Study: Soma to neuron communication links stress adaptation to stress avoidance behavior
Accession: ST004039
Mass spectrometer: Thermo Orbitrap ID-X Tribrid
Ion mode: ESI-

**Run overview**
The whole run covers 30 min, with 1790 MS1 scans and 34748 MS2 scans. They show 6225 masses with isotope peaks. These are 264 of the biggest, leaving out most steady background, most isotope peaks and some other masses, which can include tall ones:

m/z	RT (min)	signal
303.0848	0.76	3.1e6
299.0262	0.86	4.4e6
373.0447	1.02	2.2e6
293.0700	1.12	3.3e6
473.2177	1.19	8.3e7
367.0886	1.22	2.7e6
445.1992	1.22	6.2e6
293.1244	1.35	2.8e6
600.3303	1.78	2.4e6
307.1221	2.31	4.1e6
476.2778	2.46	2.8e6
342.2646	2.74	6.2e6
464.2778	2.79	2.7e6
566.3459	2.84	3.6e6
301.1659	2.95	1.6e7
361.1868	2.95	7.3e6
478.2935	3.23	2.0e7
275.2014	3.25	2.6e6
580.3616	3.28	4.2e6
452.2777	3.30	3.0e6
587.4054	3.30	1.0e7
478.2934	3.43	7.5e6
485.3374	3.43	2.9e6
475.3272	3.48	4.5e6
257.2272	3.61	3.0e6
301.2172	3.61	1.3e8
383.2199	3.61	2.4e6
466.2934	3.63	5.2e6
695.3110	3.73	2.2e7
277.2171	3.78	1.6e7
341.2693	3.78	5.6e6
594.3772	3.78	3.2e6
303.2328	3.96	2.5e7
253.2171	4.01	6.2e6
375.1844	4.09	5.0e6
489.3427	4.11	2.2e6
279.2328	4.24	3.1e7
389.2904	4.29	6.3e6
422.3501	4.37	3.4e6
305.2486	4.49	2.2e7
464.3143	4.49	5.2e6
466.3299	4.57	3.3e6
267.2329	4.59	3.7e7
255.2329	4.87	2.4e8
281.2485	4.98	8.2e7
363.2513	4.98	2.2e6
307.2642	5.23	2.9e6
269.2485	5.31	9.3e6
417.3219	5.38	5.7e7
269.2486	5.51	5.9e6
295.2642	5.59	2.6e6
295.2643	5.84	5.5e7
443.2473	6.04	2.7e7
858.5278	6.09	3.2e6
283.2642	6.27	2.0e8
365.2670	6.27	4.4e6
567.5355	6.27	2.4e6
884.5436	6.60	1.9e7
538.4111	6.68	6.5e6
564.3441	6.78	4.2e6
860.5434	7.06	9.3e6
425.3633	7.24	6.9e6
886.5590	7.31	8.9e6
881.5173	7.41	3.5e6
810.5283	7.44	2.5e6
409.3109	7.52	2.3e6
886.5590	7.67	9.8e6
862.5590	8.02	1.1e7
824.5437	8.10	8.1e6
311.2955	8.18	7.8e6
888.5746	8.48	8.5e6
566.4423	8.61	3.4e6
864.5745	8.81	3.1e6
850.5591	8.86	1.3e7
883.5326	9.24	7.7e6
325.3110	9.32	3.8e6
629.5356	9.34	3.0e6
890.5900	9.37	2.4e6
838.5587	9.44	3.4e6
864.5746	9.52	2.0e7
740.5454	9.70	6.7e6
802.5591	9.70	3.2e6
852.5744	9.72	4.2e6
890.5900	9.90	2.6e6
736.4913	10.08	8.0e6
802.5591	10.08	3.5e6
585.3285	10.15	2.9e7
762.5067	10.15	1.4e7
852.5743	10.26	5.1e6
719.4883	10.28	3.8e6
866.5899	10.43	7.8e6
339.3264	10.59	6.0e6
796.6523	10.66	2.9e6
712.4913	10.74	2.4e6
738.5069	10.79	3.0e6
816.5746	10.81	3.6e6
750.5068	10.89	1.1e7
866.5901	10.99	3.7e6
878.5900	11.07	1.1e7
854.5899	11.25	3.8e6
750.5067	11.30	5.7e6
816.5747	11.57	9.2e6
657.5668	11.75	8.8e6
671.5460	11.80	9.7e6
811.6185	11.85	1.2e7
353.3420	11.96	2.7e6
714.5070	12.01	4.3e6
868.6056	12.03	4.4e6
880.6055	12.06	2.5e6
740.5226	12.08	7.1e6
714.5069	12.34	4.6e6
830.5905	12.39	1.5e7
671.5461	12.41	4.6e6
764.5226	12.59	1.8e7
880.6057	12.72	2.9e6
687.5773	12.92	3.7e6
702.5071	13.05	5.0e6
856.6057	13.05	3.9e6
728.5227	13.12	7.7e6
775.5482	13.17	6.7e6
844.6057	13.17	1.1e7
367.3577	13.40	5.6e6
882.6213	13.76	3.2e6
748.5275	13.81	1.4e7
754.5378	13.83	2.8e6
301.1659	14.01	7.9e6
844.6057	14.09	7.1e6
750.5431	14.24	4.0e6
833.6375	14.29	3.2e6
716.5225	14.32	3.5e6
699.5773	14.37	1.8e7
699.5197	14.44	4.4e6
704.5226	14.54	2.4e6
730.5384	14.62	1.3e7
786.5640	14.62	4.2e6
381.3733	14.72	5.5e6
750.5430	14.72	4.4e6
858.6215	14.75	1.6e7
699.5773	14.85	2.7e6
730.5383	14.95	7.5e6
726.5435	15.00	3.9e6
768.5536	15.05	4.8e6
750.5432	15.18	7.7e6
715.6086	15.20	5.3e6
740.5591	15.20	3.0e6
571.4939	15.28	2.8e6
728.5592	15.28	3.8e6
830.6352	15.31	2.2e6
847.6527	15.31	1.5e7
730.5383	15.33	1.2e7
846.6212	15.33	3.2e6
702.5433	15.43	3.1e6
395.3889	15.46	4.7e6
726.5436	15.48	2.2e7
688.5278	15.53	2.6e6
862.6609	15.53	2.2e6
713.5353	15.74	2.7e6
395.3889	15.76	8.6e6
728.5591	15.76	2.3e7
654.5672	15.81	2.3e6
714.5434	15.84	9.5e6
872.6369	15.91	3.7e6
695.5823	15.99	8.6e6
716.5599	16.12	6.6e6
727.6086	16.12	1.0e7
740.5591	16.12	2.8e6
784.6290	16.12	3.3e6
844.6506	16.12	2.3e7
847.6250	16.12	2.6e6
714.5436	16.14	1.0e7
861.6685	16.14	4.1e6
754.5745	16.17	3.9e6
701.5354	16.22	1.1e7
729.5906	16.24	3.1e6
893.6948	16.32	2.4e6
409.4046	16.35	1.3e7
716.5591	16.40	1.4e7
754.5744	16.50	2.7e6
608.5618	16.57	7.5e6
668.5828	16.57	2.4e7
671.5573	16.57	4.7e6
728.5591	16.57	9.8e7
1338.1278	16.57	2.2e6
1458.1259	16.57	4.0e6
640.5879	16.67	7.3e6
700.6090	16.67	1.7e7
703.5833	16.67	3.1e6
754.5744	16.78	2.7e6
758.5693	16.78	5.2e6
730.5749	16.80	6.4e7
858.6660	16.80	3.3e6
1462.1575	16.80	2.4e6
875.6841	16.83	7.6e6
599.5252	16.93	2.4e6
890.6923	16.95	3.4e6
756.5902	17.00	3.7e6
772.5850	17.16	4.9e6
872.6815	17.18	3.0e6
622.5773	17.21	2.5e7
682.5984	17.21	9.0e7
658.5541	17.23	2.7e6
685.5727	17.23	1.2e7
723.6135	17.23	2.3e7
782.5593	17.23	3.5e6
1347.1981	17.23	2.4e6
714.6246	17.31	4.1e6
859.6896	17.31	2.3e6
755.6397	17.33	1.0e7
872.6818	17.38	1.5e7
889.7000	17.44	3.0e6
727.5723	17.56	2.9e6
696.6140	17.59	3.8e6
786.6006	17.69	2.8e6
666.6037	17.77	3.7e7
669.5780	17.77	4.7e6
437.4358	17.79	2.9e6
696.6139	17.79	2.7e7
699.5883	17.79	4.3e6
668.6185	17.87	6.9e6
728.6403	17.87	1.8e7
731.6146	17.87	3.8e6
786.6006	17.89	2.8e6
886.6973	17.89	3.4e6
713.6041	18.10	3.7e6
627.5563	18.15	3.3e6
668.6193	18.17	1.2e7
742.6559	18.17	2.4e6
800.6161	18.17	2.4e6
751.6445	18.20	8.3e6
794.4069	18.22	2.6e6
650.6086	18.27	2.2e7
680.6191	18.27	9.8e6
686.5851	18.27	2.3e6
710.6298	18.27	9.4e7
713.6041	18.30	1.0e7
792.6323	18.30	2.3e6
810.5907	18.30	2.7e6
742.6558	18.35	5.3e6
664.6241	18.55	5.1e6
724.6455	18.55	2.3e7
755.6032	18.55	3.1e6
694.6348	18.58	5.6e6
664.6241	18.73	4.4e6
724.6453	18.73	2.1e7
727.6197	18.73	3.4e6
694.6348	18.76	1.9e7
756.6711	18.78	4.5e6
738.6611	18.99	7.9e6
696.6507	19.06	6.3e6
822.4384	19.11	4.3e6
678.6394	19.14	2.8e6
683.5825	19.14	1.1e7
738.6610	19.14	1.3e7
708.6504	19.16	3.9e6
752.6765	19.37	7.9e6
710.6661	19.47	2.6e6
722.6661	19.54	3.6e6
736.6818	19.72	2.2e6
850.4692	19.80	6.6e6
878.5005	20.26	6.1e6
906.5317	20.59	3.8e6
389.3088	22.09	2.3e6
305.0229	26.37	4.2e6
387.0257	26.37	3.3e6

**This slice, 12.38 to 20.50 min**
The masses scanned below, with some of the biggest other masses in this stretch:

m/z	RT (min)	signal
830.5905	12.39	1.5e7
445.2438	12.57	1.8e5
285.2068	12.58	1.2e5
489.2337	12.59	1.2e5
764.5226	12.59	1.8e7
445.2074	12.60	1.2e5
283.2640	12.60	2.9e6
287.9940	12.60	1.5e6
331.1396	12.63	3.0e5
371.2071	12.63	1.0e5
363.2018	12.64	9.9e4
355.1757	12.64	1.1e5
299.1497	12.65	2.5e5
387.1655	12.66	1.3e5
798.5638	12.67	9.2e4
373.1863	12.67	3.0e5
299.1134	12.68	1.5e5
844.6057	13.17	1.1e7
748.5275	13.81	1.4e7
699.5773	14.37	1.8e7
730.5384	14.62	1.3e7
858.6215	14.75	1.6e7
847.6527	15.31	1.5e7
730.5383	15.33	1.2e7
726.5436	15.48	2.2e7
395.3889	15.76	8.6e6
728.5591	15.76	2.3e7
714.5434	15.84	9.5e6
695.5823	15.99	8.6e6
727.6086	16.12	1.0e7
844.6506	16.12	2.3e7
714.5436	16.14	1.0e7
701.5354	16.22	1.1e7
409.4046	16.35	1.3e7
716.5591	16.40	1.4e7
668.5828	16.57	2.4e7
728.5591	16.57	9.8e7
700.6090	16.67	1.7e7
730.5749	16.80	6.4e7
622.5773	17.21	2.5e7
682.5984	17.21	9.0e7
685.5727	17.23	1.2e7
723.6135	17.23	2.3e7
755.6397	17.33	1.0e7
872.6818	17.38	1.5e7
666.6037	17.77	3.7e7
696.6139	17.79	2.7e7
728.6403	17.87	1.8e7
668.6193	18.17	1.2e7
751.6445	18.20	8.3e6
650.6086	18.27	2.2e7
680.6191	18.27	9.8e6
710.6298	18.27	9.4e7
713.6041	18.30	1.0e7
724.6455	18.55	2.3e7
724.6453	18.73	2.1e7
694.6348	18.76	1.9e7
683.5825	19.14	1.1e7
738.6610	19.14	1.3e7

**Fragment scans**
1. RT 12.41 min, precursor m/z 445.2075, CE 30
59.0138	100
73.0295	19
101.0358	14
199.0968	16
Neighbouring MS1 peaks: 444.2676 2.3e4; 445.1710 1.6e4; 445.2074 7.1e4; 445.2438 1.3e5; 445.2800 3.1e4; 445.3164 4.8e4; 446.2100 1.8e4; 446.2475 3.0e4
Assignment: Best ion formula, uncertain: C21H33O10-. The spectrum may be mixed.
Fragment ions: 199.0968: C10H15O4-; 73.0295: C3H5O2-; 59.0138: C2H3O2-

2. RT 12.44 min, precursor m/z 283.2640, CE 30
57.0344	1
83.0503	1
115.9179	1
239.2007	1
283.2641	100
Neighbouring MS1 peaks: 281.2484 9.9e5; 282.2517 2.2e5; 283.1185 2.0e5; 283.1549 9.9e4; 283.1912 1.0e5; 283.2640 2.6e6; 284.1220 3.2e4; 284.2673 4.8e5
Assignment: Ion C18H35O2-, likely [M-H]- of C18H36O2; structure open.
Fragment ions: 283.2641: C18H35O2- precursor; 239.2007: C15H27O2- (loss of C3H8); 83.0503: C5H7O-; 57.0344: C3H5O-

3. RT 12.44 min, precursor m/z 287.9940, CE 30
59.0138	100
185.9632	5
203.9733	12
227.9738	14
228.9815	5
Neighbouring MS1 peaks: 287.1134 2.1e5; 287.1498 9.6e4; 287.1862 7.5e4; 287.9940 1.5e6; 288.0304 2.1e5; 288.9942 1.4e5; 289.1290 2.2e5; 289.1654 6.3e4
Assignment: Losses from the precursor: C2H4O2 to 227.9738. Ranked ion formulas (unconfirmed): C8H8N3O5P2-, score 0.57; C6H11NO8PS-, score 0.24. If right, neutral C8H9N3O5P2, [M-H]-. Assuming C8H8N3O5P2-: assigned product ions: 227.9738 C6H4N3O3P2-, 203.9733 C4H4N3O3P2-, 59.0138 C2H3O2-.

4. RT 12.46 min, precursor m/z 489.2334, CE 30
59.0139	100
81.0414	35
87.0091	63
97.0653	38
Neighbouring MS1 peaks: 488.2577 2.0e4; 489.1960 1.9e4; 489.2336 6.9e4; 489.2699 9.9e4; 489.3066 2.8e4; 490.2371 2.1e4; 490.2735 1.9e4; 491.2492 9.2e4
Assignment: Best ion formula, uncertain: C23H37O11-. This ion alone may not settle the call. The spectrum may be mixed.
Fragment ions: 97.0653: C6H9O-; 87.0091: C3H3O3-; 59.0139: C2H3O2-

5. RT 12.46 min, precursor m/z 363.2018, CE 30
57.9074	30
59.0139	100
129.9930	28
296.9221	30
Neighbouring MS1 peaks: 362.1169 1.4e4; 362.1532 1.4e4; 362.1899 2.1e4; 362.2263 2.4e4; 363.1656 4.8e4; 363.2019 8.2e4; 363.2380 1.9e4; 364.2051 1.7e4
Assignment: Best ion formula, uncertain: C17H31O8-. The spectrum may be mixed.
Fragment ions: 59.0139: C2H3O2-

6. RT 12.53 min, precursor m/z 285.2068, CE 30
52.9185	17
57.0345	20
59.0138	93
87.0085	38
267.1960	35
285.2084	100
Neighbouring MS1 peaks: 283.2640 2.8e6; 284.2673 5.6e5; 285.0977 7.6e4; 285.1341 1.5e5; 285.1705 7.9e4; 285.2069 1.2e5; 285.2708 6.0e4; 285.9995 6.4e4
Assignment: The ion is C16H29O4-.
Fragment ions: 285.2084: C16H29O4- precursor; 267.1960: C16H27O3- (loss of H2O); 87.0085: C3H3O3-; 59.0138: C2H3O2-; 57.0345: C3H5O-

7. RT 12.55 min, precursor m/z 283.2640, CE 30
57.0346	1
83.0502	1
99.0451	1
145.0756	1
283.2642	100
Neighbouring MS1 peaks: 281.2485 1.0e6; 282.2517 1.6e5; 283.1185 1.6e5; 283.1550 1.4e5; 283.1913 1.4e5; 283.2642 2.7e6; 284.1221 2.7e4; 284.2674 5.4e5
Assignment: The ion is C18H35O2-. Possibly formed in the source.
Fragment ions: 283.2642: C18H35O2- precursor; 99.0451: C5H7O2-; 83.0502: C5H7O-; 57.0346: C3H5O-

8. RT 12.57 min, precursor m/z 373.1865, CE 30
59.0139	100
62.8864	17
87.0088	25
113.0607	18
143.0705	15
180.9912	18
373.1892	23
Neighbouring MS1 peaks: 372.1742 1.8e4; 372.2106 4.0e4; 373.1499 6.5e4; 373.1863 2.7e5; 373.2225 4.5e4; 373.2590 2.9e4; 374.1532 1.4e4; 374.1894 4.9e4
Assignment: The ion is C18H29O8-.
Fragment ions: 373.1892: C18H29O8- precursor; 143.0705: C7H11O3-; 113.0607: C6H9O2-; 87.0088: C3H3O3-; 59.0139: C2H3O2-

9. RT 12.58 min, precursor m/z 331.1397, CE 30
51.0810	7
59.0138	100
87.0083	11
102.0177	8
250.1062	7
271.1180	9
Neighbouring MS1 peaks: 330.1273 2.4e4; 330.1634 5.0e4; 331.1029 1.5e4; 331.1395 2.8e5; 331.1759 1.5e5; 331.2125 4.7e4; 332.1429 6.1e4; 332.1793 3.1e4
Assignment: The ion is C15H23O8-.
Fragment ions: 271.1180: C13H19O6- (loss of C2H4O2); 87.0083: C3H3O3-; 59.0138: C2H3O2-

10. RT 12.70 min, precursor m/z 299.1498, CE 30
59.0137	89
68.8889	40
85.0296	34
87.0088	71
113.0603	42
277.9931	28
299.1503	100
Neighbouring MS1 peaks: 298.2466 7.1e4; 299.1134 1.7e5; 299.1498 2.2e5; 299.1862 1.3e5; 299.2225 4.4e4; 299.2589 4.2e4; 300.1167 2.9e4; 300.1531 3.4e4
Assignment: Best ion formula, uncertain: C15H23O6-. A better scan would help confirm this. The spectrum may be mixed.
Fragment ions: 299.1503: C15H23O6- precursor; 113.0603: C6H9O2-; 87.0088: C3H3O3-; 85.0296: C4H5O2-; 59.0137: C2H3O2-

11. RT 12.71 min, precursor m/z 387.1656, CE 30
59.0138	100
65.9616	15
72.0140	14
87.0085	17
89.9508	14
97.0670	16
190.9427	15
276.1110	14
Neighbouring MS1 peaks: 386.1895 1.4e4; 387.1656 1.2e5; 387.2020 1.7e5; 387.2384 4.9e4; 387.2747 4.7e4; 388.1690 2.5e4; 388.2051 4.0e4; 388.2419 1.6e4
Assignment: The ion is C18H27O9-. A better scan would help confirm this. The spectrum may be mixed.
Fragment ions: 87.0085: C3H3O3-; 59.0138: C2H3O2-

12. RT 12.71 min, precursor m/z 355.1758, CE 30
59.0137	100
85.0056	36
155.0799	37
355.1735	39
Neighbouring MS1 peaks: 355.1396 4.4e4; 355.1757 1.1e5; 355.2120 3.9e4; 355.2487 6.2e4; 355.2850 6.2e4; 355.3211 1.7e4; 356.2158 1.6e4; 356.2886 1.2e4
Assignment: Best ion formula, uncertain: C18H27O7-. A better scan would help confirm this. The spectrum may be mixed.
Fragment ions: 355.1735: C18H27O7- precursor; 59.0137: C2H3O2-

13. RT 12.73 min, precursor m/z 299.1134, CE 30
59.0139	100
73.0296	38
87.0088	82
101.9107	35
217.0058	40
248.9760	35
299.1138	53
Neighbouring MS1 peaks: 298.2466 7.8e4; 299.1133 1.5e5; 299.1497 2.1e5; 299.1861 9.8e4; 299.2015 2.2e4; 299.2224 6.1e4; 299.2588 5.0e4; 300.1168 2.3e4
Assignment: Best ion formula, uncertain: C14H19O7-. The spectrum may be mixed.
Fragment ions: 299.1138: C14H19O7- precursor; 87.0088: C3H3O3-; 73.0296: C3H5O2-; 59.0139: C2H3O2-

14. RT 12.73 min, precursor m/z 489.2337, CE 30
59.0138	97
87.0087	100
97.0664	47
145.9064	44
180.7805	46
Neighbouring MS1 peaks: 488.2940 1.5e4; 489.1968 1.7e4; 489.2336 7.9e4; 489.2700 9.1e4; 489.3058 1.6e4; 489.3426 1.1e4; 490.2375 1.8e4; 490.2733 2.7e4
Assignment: Best ion formula, uncertain: C23H37O11-. A better scan would help confirm this. The spectrum may be mixed.
Fragment ions: 97.0664: C6H9O-; 87.0087: C3H3O3-; 59.0138: C2H3O2-

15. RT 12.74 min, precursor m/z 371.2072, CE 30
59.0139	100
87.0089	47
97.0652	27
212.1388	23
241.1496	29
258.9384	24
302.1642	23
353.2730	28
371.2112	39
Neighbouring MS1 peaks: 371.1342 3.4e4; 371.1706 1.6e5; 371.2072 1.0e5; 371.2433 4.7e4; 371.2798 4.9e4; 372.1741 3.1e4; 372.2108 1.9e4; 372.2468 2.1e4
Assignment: The ion is C19H31O7-. A better scan would help confirm this. The spectrum may be mixed.
Fragment ions: 371.2112: C19H31O7- precursor; 97.0652: C6H9O-; 87.0089: C3H3O3-; 59.0139: C2H3O2-

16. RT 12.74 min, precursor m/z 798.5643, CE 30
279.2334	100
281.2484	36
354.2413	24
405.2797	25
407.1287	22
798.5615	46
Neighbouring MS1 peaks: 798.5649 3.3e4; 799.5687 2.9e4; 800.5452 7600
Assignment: Ion C44H81NO9P-, likely [M-H]- of C44H82NO9P; structure open. Likely class: Glycerophospholipids.
Chance of each structure for C44H82NO9P [M-H]-: CCCCCCCCC=CCCCCCCCC(=O)OCC(COP(=O)(O)OCCNC(=O)CC)OC(=O)CCCCCCCC=CCCCCCCCC, p=0.12; CCCCCCC=CC=CCCCCCCCC(=O)OC(COC(=O)CC)COP(=O)(O)OCCNC(=O)CCCCCCCCCCCCCCCCC, p=0.09; CCCCCCC=CC=CCCCCCCCC(=O)OCC(COP(=O)(O)OCCNC(=O)CCCCCCCCCCCCCCCCC)OC(=O)CC, p=0.06; CCCCCCC=CC=CCCCCCCCC(=O)OCC(COP(=O)(O)OCCNC(=O)CCCCCCC)OC(=O)CCCCCCCCCCCC, p=0.06; CCCCCCC=CC=CCCCCCCCC(=O)OCC(COP(=O)(O)OCCNC(=O)CCCCC)OC(=O)CCCCCCCCCCCCCC, p=0.06; not listed, p=0.61
Fragment ions: 798.5615: C44H81NO9P- precursor; 405.2797: C28H37O2-; 354.2413: C16H37NO5P-; 281.2484: C18H33O2-; 279.2334: C18H31O2-

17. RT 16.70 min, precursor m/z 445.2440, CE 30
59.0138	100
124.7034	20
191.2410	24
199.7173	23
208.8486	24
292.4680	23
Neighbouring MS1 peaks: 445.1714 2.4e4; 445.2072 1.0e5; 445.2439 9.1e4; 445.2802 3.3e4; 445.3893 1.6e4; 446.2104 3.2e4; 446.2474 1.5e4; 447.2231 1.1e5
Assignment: Best ion formula, uncertain: C22H37O9-. A better scan would help confirm this. Much of the strong signal is not assigned to this ion. The spectrum may be mixed.

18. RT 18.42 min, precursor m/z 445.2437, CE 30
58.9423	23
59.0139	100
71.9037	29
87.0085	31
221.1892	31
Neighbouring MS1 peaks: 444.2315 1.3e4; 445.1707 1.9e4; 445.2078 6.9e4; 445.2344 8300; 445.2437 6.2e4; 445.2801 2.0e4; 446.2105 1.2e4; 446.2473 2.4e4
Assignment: Best ion formula, uncertain: C22H37O9-. The spectrum may be mixed.
Fragment ions: 87.0085: C3H3O3-; 59.0139: C2H3O2-

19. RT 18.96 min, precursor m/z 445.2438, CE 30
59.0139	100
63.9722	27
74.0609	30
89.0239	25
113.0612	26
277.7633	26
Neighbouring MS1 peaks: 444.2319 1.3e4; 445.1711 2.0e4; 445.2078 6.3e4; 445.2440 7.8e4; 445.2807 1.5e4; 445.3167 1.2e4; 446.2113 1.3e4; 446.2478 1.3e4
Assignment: Best ion formula, uncertain: C22H37O9-. A better scan would help confirm this. The spectrum may be mixed.
Fragment ions: 113.0612: C6H9O2-; 89.0239: C3H5O3-; 59.0139: C2H3O2-

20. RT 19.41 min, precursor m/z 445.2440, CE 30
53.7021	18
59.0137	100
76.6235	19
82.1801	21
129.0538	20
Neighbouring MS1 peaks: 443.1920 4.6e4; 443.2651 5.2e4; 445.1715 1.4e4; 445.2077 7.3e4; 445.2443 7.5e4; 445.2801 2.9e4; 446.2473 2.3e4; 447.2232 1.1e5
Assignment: Best ion formula, uncertain: C22H37O9-. A better scan would help confirm this. The spectrum may be mixed.
Fragment ions: 59.0137: C2H3O2-

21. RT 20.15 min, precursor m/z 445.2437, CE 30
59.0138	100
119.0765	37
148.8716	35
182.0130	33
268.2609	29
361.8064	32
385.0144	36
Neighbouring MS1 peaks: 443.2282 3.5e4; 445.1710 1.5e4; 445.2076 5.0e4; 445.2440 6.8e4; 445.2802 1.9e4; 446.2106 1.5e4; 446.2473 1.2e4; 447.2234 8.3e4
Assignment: Best ion formula, uncertain: C22H37O9-. This ion alone may not settle the call. Much of the strong signal is not assigned to this ion. The spectrum may be mixed.

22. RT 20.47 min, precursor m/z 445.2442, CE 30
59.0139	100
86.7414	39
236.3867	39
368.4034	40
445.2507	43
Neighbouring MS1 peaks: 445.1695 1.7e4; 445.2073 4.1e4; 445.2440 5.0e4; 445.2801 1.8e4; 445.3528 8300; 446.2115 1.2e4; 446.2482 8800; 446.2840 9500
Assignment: Best ion formula, uncertain: C22H37O9-. This ion alone may not settle the call. The spectrum may be mixed.

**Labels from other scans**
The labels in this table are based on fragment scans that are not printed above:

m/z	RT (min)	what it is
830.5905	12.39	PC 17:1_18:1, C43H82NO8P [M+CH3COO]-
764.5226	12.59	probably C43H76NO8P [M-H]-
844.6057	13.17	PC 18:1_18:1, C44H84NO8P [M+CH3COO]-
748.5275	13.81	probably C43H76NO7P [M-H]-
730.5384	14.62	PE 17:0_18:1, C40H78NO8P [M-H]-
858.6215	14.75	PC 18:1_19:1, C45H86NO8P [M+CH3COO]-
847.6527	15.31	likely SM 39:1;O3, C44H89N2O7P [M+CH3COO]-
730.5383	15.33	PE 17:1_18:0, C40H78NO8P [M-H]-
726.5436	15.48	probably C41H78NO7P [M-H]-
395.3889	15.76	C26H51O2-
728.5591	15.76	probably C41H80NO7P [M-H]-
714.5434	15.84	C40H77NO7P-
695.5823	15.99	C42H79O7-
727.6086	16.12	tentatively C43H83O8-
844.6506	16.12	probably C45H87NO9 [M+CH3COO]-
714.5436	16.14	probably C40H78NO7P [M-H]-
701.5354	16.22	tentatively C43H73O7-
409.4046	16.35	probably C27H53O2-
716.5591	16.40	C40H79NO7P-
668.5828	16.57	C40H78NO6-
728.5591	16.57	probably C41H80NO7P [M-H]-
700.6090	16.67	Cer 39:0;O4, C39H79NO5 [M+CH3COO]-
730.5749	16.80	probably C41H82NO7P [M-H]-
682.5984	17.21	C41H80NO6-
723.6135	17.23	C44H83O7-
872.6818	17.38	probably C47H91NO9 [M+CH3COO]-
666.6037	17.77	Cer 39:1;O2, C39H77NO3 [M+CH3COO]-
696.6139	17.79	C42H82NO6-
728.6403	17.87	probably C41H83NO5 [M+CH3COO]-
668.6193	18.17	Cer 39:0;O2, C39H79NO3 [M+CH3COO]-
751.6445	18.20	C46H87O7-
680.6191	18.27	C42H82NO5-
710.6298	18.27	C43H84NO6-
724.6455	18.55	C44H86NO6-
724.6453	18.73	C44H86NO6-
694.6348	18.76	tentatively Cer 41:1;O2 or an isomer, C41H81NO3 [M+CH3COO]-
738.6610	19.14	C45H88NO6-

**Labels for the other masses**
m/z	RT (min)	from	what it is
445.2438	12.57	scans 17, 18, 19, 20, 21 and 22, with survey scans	probably an isotope peak of 443.2470, and not the ion that its scan alone suggests
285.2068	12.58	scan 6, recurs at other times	C16H29O4- (perhaps background, or a peak's tail)
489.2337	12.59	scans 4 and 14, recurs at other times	tentatively C23H37O11- (the spectrum may be mixed) (perhaps background, or a peak's tail)
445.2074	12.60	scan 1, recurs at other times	tentatively C21H33O10- (the spectrum may be mixed) (perhaps background, or a peak's tail)
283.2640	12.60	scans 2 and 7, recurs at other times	probably C18H36O2 [M-H]- (perhaps background, or a peak's tail)
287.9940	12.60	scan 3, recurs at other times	unassigned (perhaps background, or a peak's tail)
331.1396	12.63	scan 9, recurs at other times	C15H23O8- (perhaps background, or a peak's tail)
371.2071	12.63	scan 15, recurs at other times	probably C19H31O7- (the spectrum may be mixed) (perhaps background, or a peak's tail)
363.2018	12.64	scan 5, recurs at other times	tentatively C17H31O8- (the spectrum may be mixed) (perhaps background, or a peak's tail)
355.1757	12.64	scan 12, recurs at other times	tentatively C18H27O7- (the spectrum may be mixed) (perhaps background, or a peak's tail)
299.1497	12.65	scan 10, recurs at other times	tentatively C15H23O6- (the spectrum may be mixed) (perhaps background, or a peak's tail)
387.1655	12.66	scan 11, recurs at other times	probably C18H27O9- (the spectrum may be mixed) (perhaps background, or a peak's tail)
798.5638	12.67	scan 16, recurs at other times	probably C44H82NO9P [M-H]- (perhaps background, or a peak's tail)
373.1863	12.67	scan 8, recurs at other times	C18H29O8- (perhaps background, or a peak's tail)
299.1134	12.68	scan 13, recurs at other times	tentatively C14H19O7- (the spectrum may be mixed) (perhaps background, or a peak's tail)
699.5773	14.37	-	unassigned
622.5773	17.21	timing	probably [M-H]- of the molecule that gives 682.5984 (C39H77NO4)
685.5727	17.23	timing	probably [M+NO3]- of the molecule that gives 682.5984 (C39H77NO4)
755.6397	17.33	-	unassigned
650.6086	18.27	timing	probably [M-H]- of the molecule that gives 710.6298 (C41H81NO4)
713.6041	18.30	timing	probably [M+NO3]- of the molecule that gives 710.6298 (C41H81NO4)
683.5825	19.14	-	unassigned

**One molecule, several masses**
- At 17.21 min, 3 masses probably come from one molecule, C39H77NO4: 682.5984 [M+CH3COO]-, 622.5773 [M-H]- and 685.5727 [M+NO3]-.
- At 18.27 min, 3 masses probably come from one molecule, C41H81NO4: 710.6298 [M+CH3COO]-, 650.6086 [M-H]- and 713.6041 [M+NO3]-.